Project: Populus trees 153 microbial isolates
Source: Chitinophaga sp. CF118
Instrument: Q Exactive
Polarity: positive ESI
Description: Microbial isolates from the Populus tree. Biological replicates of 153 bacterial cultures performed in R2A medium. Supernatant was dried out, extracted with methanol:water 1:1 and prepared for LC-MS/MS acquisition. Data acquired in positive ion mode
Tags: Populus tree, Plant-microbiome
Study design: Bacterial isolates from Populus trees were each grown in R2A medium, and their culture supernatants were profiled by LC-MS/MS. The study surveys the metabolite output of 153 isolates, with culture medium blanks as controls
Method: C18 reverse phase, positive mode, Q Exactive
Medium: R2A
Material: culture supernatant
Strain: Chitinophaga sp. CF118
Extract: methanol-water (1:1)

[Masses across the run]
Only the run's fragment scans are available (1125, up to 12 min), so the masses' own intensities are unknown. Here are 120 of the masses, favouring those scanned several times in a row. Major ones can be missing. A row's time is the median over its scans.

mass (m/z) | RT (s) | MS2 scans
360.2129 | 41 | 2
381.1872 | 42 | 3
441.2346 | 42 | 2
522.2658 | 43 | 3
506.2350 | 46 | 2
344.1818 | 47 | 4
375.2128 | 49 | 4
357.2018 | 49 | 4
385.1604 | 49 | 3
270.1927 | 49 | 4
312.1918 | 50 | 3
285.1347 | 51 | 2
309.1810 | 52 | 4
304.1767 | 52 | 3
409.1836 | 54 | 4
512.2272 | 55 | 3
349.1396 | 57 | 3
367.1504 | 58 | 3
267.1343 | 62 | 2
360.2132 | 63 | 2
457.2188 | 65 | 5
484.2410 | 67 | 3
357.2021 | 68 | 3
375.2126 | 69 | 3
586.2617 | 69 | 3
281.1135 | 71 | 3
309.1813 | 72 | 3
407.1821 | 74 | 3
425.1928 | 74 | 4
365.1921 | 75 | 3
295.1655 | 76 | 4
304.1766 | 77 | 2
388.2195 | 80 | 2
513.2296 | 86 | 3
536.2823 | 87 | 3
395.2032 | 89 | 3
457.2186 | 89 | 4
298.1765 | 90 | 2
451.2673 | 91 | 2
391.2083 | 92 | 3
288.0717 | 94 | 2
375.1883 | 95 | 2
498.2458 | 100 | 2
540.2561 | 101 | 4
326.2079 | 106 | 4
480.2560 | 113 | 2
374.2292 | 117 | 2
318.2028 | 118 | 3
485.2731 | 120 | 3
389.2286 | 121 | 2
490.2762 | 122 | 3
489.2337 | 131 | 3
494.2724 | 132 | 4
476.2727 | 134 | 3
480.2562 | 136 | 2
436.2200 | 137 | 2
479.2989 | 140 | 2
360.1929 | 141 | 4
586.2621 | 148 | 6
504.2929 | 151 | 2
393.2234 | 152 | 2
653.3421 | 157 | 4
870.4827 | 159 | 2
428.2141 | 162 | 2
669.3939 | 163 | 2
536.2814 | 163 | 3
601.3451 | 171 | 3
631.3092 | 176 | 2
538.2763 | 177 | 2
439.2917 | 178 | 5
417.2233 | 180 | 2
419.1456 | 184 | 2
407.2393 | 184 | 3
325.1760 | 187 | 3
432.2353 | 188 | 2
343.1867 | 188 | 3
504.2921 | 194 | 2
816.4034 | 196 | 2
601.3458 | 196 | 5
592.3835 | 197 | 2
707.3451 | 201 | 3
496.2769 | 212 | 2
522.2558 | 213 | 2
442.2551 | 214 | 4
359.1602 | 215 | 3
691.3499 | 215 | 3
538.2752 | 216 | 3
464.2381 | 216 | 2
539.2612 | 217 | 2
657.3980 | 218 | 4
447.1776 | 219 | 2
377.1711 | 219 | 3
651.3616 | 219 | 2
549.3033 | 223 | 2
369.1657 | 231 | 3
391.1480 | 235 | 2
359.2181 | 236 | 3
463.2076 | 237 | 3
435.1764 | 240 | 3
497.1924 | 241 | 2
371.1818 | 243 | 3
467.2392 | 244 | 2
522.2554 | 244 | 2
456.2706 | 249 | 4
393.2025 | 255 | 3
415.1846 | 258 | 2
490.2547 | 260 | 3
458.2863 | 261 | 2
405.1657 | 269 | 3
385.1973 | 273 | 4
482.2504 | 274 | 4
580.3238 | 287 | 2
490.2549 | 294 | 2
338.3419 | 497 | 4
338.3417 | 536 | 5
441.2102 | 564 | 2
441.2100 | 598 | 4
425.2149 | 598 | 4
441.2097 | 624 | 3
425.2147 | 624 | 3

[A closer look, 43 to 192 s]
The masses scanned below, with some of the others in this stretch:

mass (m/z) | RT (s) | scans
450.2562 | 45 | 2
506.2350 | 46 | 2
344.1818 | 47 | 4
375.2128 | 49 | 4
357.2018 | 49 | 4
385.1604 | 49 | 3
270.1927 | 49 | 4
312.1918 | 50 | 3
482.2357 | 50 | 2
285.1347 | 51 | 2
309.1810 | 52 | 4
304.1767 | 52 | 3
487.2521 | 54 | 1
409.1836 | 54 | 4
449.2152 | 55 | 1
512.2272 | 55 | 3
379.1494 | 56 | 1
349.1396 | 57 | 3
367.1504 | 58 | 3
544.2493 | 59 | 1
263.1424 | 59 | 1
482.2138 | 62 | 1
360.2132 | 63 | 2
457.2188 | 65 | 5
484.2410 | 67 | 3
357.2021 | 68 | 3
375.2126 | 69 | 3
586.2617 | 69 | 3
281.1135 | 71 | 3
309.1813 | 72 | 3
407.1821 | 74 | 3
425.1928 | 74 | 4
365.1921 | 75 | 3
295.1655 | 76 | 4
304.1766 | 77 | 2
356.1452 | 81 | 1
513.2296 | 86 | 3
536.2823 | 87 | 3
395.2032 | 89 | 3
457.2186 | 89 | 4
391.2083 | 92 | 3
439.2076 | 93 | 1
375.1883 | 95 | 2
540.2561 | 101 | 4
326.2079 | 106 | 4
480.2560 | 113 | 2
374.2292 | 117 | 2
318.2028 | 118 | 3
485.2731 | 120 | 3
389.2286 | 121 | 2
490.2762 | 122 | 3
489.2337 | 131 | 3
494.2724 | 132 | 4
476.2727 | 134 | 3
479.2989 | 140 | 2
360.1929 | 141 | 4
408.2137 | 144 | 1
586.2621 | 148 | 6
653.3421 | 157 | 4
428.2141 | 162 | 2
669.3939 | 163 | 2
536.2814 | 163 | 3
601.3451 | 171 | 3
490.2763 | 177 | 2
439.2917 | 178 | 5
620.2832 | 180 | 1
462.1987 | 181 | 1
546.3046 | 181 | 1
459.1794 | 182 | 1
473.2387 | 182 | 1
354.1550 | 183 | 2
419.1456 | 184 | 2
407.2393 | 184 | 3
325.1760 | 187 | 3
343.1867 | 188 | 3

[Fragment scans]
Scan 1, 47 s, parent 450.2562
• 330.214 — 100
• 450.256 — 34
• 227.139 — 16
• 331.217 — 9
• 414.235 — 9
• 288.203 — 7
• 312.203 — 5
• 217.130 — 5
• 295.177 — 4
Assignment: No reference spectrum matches. Formula: undetermined.

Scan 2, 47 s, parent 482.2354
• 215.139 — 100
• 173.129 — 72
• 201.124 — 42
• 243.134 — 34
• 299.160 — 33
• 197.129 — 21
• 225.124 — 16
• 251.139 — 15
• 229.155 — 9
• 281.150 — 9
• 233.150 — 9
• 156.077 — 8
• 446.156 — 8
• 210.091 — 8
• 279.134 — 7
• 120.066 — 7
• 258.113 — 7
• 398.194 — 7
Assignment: Assigned product ions: 299.160 C14H23N2O5+, 243.134 C11H19N2O4+, 215.139 C10H19N2O3+, 201.124 C9H17N2O3+, 197.129 C10H17N2O2+, 173.129 C8H17N2O2+. Best ion formula, uncertain: C19H36N3O11+.

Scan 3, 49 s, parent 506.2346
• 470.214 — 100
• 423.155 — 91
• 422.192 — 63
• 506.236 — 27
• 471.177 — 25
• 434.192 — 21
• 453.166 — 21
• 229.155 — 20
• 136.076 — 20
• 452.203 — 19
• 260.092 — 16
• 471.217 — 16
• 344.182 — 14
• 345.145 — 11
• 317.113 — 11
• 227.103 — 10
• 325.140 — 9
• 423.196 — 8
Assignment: Assigned ions: 470.214 C21H32N3O9+, 434.192 C21H28N3O7+, 422.192 C20H28N3O7+, 229.155 C11H21N2O3+. Likely formula C21H35N3O11 ([M+H]+, ion C21H36N3O11+).

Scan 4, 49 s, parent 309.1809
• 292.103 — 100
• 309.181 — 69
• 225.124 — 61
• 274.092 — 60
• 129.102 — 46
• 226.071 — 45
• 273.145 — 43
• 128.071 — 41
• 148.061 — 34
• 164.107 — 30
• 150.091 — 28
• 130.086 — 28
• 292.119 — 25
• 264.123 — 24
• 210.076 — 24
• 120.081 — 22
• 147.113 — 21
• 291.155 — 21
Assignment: Best ion formula, uncertain: C16H25N2O4+. This scan alone may not settle the call.

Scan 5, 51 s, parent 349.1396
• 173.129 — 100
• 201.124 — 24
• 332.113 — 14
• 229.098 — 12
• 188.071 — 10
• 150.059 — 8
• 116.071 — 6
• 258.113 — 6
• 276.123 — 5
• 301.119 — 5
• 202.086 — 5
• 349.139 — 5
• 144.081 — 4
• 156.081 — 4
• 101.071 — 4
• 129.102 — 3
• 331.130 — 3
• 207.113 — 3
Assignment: Peaks explained: 332.113 C17H18NO6+, 258.113 C15H16NO3+, 229.098 C13H13N2O2+, 201.124 C9H17N2O3+, 188.071 C11H10NO2+, 116.071 C5H10NO2+. Composition C17H21N2O6+; not identified further.

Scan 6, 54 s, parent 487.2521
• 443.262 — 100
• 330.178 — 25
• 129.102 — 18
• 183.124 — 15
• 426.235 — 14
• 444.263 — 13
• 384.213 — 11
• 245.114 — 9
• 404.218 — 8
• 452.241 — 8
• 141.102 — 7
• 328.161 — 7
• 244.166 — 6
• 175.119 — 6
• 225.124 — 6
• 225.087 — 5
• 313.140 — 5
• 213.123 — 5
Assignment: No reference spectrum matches. Formula: undetermined. Losses from the precursor: CO2 to 443.262. By mass alone: 141.102 C7H13N2O+.

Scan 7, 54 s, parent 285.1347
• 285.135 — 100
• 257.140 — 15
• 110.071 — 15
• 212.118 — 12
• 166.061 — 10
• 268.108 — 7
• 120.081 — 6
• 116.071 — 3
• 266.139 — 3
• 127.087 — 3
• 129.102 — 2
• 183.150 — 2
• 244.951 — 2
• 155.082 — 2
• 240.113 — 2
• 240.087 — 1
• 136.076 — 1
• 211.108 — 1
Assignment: Assigned product ions: 257.140 C14H17N4O+, 212.118 C13H14N3+, 166.061 C7H8N3O2+, 110.071 C5H8N3+. Tentatively CYCLO(-HIS-PHE), O=C1NC(Cc2cnc[nH]2)C(=O)NC1Cc1ccccc1 or a related isomer (C15H16N4O2, [M+H]+). Class: Carboxylic acids and derivatives.

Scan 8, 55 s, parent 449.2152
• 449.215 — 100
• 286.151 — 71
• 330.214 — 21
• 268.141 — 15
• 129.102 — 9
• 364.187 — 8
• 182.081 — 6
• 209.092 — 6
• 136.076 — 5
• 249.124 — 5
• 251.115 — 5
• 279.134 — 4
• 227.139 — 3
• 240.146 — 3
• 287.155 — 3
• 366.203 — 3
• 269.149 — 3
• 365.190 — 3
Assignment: Fragment formulas: 364.187 C18H26N3O5+, 286.151 C11H20N5O4+, 268.141 C11H18N5O3+. Likely formula C20H28N6O6 ([M+H]+, ion C20H29N6O6+).

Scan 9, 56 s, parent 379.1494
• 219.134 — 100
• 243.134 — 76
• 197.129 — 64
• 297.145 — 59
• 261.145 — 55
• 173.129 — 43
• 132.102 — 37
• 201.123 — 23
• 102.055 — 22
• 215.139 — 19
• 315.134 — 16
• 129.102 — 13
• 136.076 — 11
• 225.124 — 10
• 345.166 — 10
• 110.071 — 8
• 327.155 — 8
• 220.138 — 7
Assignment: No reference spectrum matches. Candidate ion formulas, none certain: C18H23N2O7+ 0.19. Losses from the precursor: CH2O2 + H2O to 315.134. By mass alone: 173.129 C8H17N2O2+, 136.076 C8H10NO+, 132.102 C6H14NO2+, 110.071 C5H8N3+, 102.055 C4H8NO2+.

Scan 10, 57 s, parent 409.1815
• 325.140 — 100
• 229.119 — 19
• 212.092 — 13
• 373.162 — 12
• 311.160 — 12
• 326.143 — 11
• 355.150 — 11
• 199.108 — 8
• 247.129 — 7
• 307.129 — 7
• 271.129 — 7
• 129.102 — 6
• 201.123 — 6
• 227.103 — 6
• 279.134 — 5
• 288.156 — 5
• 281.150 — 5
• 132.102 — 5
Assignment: Likely formula C16H28N2O10 ([M+H]+, ion C16H29N2O10+).

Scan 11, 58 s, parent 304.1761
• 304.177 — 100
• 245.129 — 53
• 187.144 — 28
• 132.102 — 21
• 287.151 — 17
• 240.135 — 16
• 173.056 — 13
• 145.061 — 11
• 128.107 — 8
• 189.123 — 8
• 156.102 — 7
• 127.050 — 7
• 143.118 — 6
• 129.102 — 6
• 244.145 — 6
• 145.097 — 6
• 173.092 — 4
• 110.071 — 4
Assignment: Tentatively N=C(N)NCCCC1NC(=O)C(Cc2ccccc2)NC1=O or a related isomer (C15H21N5O2, [M+H]+). Class: Carboxylic acids and derivatives.

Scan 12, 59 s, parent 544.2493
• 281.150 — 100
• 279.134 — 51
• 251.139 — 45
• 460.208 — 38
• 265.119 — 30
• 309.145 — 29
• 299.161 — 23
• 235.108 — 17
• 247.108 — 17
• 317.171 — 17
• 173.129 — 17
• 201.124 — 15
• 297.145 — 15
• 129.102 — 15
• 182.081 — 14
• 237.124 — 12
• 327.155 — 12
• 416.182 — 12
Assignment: Assigned product ions: 460.208 C23H30N3O7+, 281.150 C14H21N2O4+, 279.134 C14H19N2O4+, 251.139 C13H19N2O3+. Best ion formula, uncertain: C24H38N3O11+.

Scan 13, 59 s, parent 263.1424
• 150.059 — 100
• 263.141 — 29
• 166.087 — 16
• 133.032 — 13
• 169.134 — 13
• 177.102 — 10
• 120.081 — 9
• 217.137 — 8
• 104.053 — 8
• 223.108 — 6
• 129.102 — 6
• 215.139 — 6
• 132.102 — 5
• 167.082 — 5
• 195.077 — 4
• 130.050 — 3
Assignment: Assigned ions: 166.087 C9H12NO2+, 150.059 C5H12NO2S+, 133.032 C5H9O2S+. Tentatively H-Ile-Met-OH, CCC(C)C(N)C(=O)NC(CCSC)C(=O)O or a related isomer (C11H22N2O3S, [M+H]+). Class: Carboxylic acids and derivatives.

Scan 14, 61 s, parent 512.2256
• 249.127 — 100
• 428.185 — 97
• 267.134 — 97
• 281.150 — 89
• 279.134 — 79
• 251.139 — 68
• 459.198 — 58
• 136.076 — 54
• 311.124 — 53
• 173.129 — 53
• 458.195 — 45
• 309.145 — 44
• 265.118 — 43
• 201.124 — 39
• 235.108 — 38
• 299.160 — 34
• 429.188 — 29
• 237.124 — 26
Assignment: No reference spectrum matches. Formula: undetermined. Losses from the precursor: 3 H2O to 458.195. By mass alone: 173.129 C8H17N2O2+, 136.076 C8H10NO+. Commonly read as 136.076 (tyrosine immonium), though other structures fit.

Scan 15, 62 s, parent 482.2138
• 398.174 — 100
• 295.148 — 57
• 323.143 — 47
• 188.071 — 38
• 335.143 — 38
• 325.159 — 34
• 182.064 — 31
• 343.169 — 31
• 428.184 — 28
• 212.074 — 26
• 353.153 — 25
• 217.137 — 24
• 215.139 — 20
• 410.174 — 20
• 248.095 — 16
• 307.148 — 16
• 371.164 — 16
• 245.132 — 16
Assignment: Best ion formula, uncertain: C22H32N3O9+. Another ion of the same compound would help confirm this.

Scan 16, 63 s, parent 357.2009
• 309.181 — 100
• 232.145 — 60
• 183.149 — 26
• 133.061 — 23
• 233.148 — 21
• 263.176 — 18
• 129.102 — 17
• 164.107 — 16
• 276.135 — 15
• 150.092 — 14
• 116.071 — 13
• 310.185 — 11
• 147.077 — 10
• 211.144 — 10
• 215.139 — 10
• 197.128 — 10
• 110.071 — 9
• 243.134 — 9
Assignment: Best ion formula, uncertain: C17H29N2O6+. This scan alone may not settle the call.

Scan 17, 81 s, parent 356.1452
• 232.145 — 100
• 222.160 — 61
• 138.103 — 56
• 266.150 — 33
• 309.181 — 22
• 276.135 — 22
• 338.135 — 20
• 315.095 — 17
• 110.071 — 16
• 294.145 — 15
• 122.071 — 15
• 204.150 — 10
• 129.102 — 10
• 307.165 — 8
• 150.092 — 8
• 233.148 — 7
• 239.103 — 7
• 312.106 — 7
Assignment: Fragments: 232.145 C13H18N3O+, 222.160 C12H20N3O+, 138.103 C7H12N3+. Best formula C15H21N3O7 as [M+H]+; not identified further.

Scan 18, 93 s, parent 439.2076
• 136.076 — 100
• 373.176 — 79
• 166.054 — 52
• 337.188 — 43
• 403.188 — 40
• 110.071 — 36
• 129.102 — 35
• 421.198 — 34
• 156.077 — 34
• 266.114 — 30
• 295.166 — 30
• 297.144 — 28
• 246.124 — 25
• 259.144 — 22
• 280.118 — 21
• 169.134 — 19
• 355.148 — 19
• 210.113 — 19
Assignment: Best ion formula, uncertain: C21H31N2O8+. Another ion of the same compound would help confirm this.

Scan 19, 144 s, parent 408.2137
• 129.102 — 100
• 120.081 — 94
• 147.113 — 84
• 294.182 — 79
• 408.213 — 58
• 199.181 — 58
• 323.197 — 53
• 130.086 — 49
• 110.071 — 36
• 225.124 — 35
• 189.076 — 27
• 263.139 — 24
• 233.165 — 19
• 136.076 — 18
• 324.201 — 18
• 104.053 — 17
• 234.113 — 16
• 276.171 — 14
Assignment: Peaks explained: 294.182 C15H24N3O3+, 147.113 C6H15N2O2+. Likely formula C20H29N3O6 ([M+H]+, ion C20H30N3O6+).

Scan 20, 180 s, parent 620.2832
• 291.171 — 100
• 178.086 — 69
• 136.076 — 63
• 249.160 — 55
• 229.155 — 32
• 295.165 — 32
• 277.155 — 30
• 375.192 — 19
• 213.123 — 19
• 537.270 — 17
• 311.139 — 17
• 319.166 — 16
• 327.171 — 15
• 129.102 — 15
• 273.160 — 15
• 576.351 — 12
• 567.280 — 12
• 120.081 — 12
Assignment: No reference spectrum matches. Formula: undetermined. By mass alone: 136.076 C8H10NO+. Commonly read as 136.076 (tyrosine immonium), though other structures fit.

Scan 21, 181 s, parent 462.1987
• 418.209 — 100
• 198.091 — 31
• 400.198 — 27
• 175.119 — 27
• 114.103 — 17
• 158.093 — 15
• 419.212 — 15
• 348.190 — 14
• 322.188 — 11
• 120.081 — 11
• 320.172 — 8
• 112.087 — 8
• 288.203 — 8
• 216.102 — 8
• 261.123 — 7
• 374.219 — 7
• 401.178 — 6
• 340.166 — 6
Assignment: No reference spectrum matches. Candidate ion formulas, none certain: C21H28N5O7+ 0.39. Losses from the precursor: CO2 to 418.209. By mass alone: 158.093 C6H12N3O2+, 114.103 C5H12N3+, 112.087 C5H10N3+.

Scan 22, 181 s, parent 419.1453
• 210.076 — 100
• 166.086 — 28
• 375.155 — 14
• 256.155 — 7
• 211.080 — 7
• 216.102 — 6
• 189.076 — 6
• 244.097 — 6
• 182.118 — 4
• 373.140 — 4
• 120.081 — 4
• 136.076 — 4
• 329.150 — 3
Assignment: Best ion formula, uncertain: C20H23N2O8+.

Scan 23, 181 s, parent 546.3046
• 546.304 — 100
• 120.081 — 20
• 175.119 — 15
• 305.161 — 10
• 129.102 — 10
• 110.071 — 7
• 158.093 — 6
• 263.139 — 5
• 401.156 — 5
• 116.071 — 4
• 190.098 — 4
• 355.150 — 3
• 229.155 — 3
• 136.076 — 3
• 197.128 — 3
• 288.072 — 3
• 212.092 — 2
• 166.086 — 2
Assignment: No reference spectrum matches. Formula: undetermined. By mass alone: 158.093 C6H12N3O2+, 136.076 C8H10NO+, 116.071 C5H10NO2+, 110.071 C5H8N3+. Commonly read as 136.076 (tyrosine immonium), 110.071 (histidine immonium), though other structures fit.

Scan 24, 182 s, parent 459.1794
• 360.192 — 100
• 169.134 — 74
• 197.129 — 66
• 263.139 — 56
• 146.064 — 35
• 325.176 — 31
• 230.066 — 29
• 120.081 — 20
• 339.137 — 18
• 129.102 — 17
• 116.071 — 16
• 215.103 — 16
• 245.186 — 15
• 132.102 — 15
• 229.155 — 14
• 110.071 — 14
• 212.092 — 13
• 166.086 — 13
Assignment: Likely formula C20H30N2O8S ([M+H]+, ion C20H31N2O8S+). This scan alone may not settle the call.

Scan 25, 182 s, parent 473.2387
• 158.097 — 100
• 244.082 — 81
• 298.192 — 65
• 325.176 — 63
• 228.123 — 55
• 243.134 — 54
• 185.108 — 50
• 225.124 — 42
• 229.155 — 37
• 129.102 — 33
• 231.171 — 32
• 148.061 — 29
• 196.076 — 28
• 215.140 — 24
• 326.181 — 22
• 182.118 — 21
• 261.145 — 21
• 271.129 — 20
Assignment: Likely formula C24H32N4O6 ([M+H]+, ion C24H33N4O6+). This scan alone may not settle the call.

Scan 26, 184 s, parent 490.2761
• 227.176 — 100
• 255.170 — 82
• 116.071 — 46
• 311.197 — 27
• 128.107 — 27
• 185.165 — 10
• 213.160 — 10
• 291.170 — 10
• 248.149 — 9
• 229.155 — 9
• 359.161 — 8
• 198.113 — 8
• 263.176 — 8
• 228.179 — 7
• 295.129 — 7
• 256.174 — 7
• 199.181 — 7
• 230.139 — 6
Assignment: Best ion formula, uncertain: C22H40N3O9+. Another ion of the same compound would help confirm this.

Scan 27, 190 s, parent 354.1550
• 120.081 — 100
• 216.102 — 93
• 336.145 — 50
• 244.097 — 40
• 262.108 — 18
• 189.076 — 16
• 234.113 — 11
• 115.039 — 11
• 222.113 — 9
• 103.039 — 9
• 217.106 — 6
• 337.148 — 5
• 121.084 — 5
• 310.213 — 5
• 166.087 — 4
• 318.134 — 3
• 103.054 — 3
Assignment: Assigned ions: 336.145 C17H22NO6+, 216.102 C13H14NO2+. Likely formula C17H23NO7 ([M+H]+, ion C17H24NO7+). Class: Carboxylic acids and derivatives.

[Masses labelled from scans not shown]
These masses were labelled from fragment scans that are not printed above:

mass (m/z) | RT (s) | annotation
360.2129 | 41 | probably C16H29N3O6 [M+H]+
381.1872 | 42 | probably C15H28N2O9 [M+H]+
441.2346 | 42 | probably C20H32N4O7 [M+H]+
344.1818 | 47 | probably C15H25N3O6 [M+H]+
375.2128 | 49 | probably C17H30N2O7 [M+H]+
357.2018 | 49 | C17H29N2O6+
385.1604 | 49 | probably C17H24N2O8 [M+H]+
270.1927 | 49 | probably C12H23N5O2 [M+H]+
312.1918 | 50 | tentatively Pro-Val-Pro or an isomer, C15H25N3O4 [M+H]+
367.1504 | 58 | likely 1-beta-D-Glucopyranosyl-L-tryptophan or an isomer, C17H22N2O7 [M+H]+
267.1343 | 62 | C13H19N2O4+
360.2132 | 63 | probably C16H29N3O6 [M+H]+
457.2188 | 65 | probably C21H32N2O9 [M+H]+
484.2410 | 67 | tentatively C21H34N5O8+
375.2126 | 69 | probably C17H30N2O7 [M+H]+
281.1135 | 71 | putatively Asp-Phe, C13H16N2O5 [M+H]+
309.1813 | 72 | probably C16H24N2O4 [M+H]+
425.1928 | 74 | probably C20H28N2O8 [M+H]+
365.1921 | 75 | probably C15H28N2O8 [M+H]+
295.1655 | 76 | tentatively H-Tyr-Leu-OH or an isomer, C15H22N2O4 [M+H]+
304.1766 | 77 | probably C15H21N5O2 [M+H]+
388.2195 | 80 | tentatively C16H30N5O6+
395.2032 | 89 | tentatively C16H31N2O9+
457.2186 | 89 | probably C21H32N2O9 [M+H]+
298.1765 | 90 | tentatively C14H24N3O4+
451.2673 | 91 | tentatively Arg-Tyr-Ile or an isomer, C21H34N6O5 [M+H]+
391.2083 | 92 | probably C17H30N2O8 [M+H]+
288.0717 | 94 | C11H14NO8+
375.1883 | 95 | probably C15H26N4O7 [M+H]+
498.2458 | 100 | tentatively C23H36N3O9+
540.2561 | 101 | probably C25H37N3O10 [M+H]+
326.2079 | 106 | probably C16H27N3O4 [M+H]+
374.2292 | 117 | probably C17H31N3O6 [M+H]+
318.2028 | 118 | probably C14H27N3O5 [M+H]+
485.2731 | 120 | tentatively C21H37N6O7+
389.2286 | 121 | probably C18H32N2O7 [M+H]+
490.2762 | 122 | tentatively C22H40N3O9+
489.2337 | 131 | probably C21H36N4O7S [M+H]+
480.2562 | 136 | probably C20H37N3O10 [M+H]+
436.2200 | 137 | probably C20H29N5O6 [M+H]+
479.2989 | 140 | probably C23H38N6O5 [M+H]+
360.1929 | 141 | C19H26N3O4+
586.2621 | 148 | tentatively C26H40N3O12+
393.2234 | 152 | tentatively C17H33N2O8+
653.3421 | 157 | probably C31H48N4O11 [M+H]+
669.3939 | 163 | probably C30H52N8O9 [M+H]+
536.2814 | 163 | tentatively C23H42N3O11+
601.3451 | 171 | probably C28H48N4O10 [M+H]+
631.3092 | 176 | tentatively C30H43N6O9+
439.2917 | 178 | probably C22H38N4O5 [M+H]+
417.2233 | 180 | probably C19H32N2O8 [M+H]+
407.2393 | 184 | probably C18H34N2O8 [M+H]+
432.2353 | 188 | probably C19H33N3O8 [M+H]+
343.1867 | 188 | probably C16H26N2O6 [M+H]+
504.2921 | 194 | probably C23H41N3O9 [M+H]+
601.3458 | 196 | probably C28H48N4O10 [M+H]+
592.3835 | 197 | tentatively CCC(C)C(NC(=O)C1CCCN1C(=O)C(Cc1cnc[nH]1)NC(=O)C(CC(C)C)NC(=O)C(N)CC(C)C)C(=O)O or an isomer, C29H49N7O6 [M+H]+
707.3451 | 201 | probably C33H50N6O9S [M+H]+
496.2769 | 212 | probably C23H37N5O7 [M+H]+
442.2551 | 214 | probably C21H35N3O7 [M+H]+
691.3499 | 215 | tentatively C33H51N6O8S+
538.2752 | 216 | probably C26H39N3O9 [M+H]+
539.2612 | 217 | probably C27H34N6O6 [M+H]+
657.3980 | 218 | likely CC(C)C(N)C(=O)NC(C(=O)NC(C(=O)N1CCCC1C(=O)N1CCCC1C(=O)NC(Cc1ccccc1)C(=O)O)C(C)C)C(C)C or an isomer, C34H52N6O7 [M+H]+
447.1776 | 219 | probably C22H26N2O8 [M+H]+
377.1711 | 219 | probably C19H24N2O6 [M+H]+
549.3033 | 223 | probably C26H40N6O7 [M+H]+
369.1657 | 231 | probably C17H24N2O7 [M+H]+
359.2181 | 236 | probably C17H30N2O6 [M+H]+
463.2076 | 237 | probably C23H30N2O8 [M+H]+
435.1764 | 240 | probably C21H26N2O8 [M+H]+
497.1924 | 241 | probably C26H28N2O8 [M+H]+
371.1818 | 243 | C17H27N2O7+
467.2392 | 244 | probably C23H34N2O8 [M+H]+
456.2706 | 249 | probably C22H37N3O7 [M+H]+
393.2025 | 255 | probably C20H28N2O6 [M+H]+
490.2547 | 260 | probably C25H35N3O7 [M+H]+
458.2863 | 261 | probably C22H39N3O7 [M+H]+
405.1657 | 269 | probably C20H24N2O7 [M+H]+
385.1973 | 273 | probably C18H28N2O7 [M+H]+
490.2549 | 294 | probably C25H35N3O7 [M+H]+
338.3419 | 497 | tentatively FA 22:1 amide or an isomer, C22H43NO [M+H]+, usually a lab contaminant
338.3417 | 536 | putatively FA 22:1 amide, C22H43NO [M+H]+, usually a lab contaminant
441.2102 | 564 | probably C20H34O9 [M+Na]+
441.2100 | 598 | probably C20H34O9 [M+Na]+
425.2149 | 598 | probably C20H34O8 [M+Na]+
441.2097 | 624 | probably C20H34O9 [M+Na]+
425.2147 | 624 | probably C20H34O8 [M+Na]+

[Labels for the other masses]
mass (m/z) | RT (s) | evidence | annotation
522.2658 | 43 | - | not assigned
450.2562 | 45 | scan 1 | not assigned
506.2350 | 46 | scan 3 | probably C21H35N3O11 [M+H]+
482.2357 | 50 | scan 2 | tentatively C19H36N3O11+
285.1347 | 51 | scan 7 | tentatively CYCLO(-HIS-PHE) or an isomer, C15H16N4O2 [M+H]+
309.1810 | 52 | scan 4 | tentatively C16H25N2O4+
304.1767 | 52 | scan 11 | tentatively N=C(N)NCCCC1NC(=O)C(Cc2ccccc2)NC1=O or an isomer, C15H21N5O2 [M+H]+
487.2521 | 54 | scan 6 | not assigned
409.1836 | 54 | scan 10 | probably C16H28N2O10 [M+H]+
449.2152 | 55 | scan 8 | probably C20H28N6O6 [M+H]+
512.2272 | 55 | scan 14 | not assigned
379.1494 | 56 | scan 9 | not assigned
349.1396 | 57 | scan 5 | probably C17H21N2O6+
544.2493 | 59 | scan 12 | tentatively C24H38N3O11+
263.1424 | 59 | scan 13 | tentatively H-Ile-Met-OH or an isomer, C11H22N2O3S [M+H]+
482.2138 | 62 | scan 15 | tentatively C22H32N3O9+
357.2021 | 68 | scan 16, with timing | probably [M+H-H2O]+ of the molecule that gives 375.2126 (C17H30N2O7)
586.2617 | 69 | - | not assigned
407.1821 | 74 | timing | probably [M+H-H2O]+ of the molecule that gives 425.1928 (C20H28N2O8)
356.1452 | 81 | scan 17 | probably C15H21N3O7 [M+H]+
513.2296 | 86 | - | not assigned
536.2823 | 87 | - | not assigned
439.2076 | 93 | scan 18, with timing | probably [M+H-H2O]+ of the molecule that gives 457.2186 (C21H32N2O9)
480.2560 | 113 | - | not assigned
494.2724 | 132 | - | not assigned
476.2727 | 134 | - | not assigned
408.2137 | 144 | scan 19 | probably C20H29N3O6 [M+H]+
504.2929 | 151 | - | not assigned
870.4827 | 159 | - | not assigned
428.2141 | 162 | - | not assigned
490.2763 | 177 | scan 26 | tentatively C22H40N3O9+
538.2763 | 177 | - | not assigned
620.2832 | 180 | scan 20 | not assigned
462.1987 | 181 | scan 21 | not assigned
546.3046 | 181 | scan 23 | not assigned
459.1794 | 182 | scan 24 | probably C20H30N2O8S [M+H]+
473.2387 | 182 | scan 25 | probably C24H32N4O6 [M+H]+
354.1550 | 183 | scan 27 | probably C17H23NO7 [M+H]+
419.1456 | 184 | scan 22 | tentatively C20H23N2O8+
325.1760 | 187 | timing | probably [M+H-H2O]+ of the molecule that gives 343.1867 (C16H26N2O6)
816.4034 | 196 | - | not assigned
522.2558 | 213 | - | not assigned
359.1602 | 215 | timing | probably [M+H-H2O]+ of the molecule that gives 377.1711 (C19H24N2O6)
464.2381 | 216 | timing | probably [M+Na]+ of the molecule that gives 442.2551 (C21H35N3O7)
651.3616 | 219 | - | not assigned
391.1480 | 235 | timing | probably [M+Na]+ of the molecule that gives 369.1657 (C17H24N2O7)
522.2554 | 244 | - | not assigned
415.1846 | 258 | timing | probably [M+Na]+ of the molecule that gives 393.2025 (C20H28N2O6)
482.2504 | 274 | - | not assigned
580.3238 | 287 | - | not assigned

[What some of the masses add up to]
- At 69 s, 2 masses probably come from one molecule, C17H30N2O7: 375.2126 [M+H]+ and 357.2021 [M+H-H2O]+.
- At 74 s, 2 masses probably come from one molecule, C20H28N2O8: 425.1928 [M+H]+ and 407.1821 [M+H-H2O]+.
- At 89 s, 2 masses probably come from one molecule, C21H32N2O9: 457.2186 [M+H]+ and 439.2076 [M+H-H2O]+.
- At 188 s, 2 masses probably come from one molecule, C16H26N2O6: 343.1867 [M+H]+ and 325.1760 [M+H-H2O]+.
- At 214 s, 2 masses probably come from one molecule, C21H35N3O7: 442.2551 [M+H]+ and 464.2381 [M+Na]+.
- At 219 s, 2 masses probably come from one molecule, C19H24N2O6: 377.1711 [M+H]+ and 359.1602 [M+H-H2O]+.
- At 231 s, 2 masses probably come from one molecule, C17H24N2O7: 369.1657 [M+H]+ and 391.1480 [M+Na]+.
- At 255 s, 2 masses probably come from one molecule, C20H28N2O6: 393.2025 [M+H]+ and 415.1846 [M+Na]+.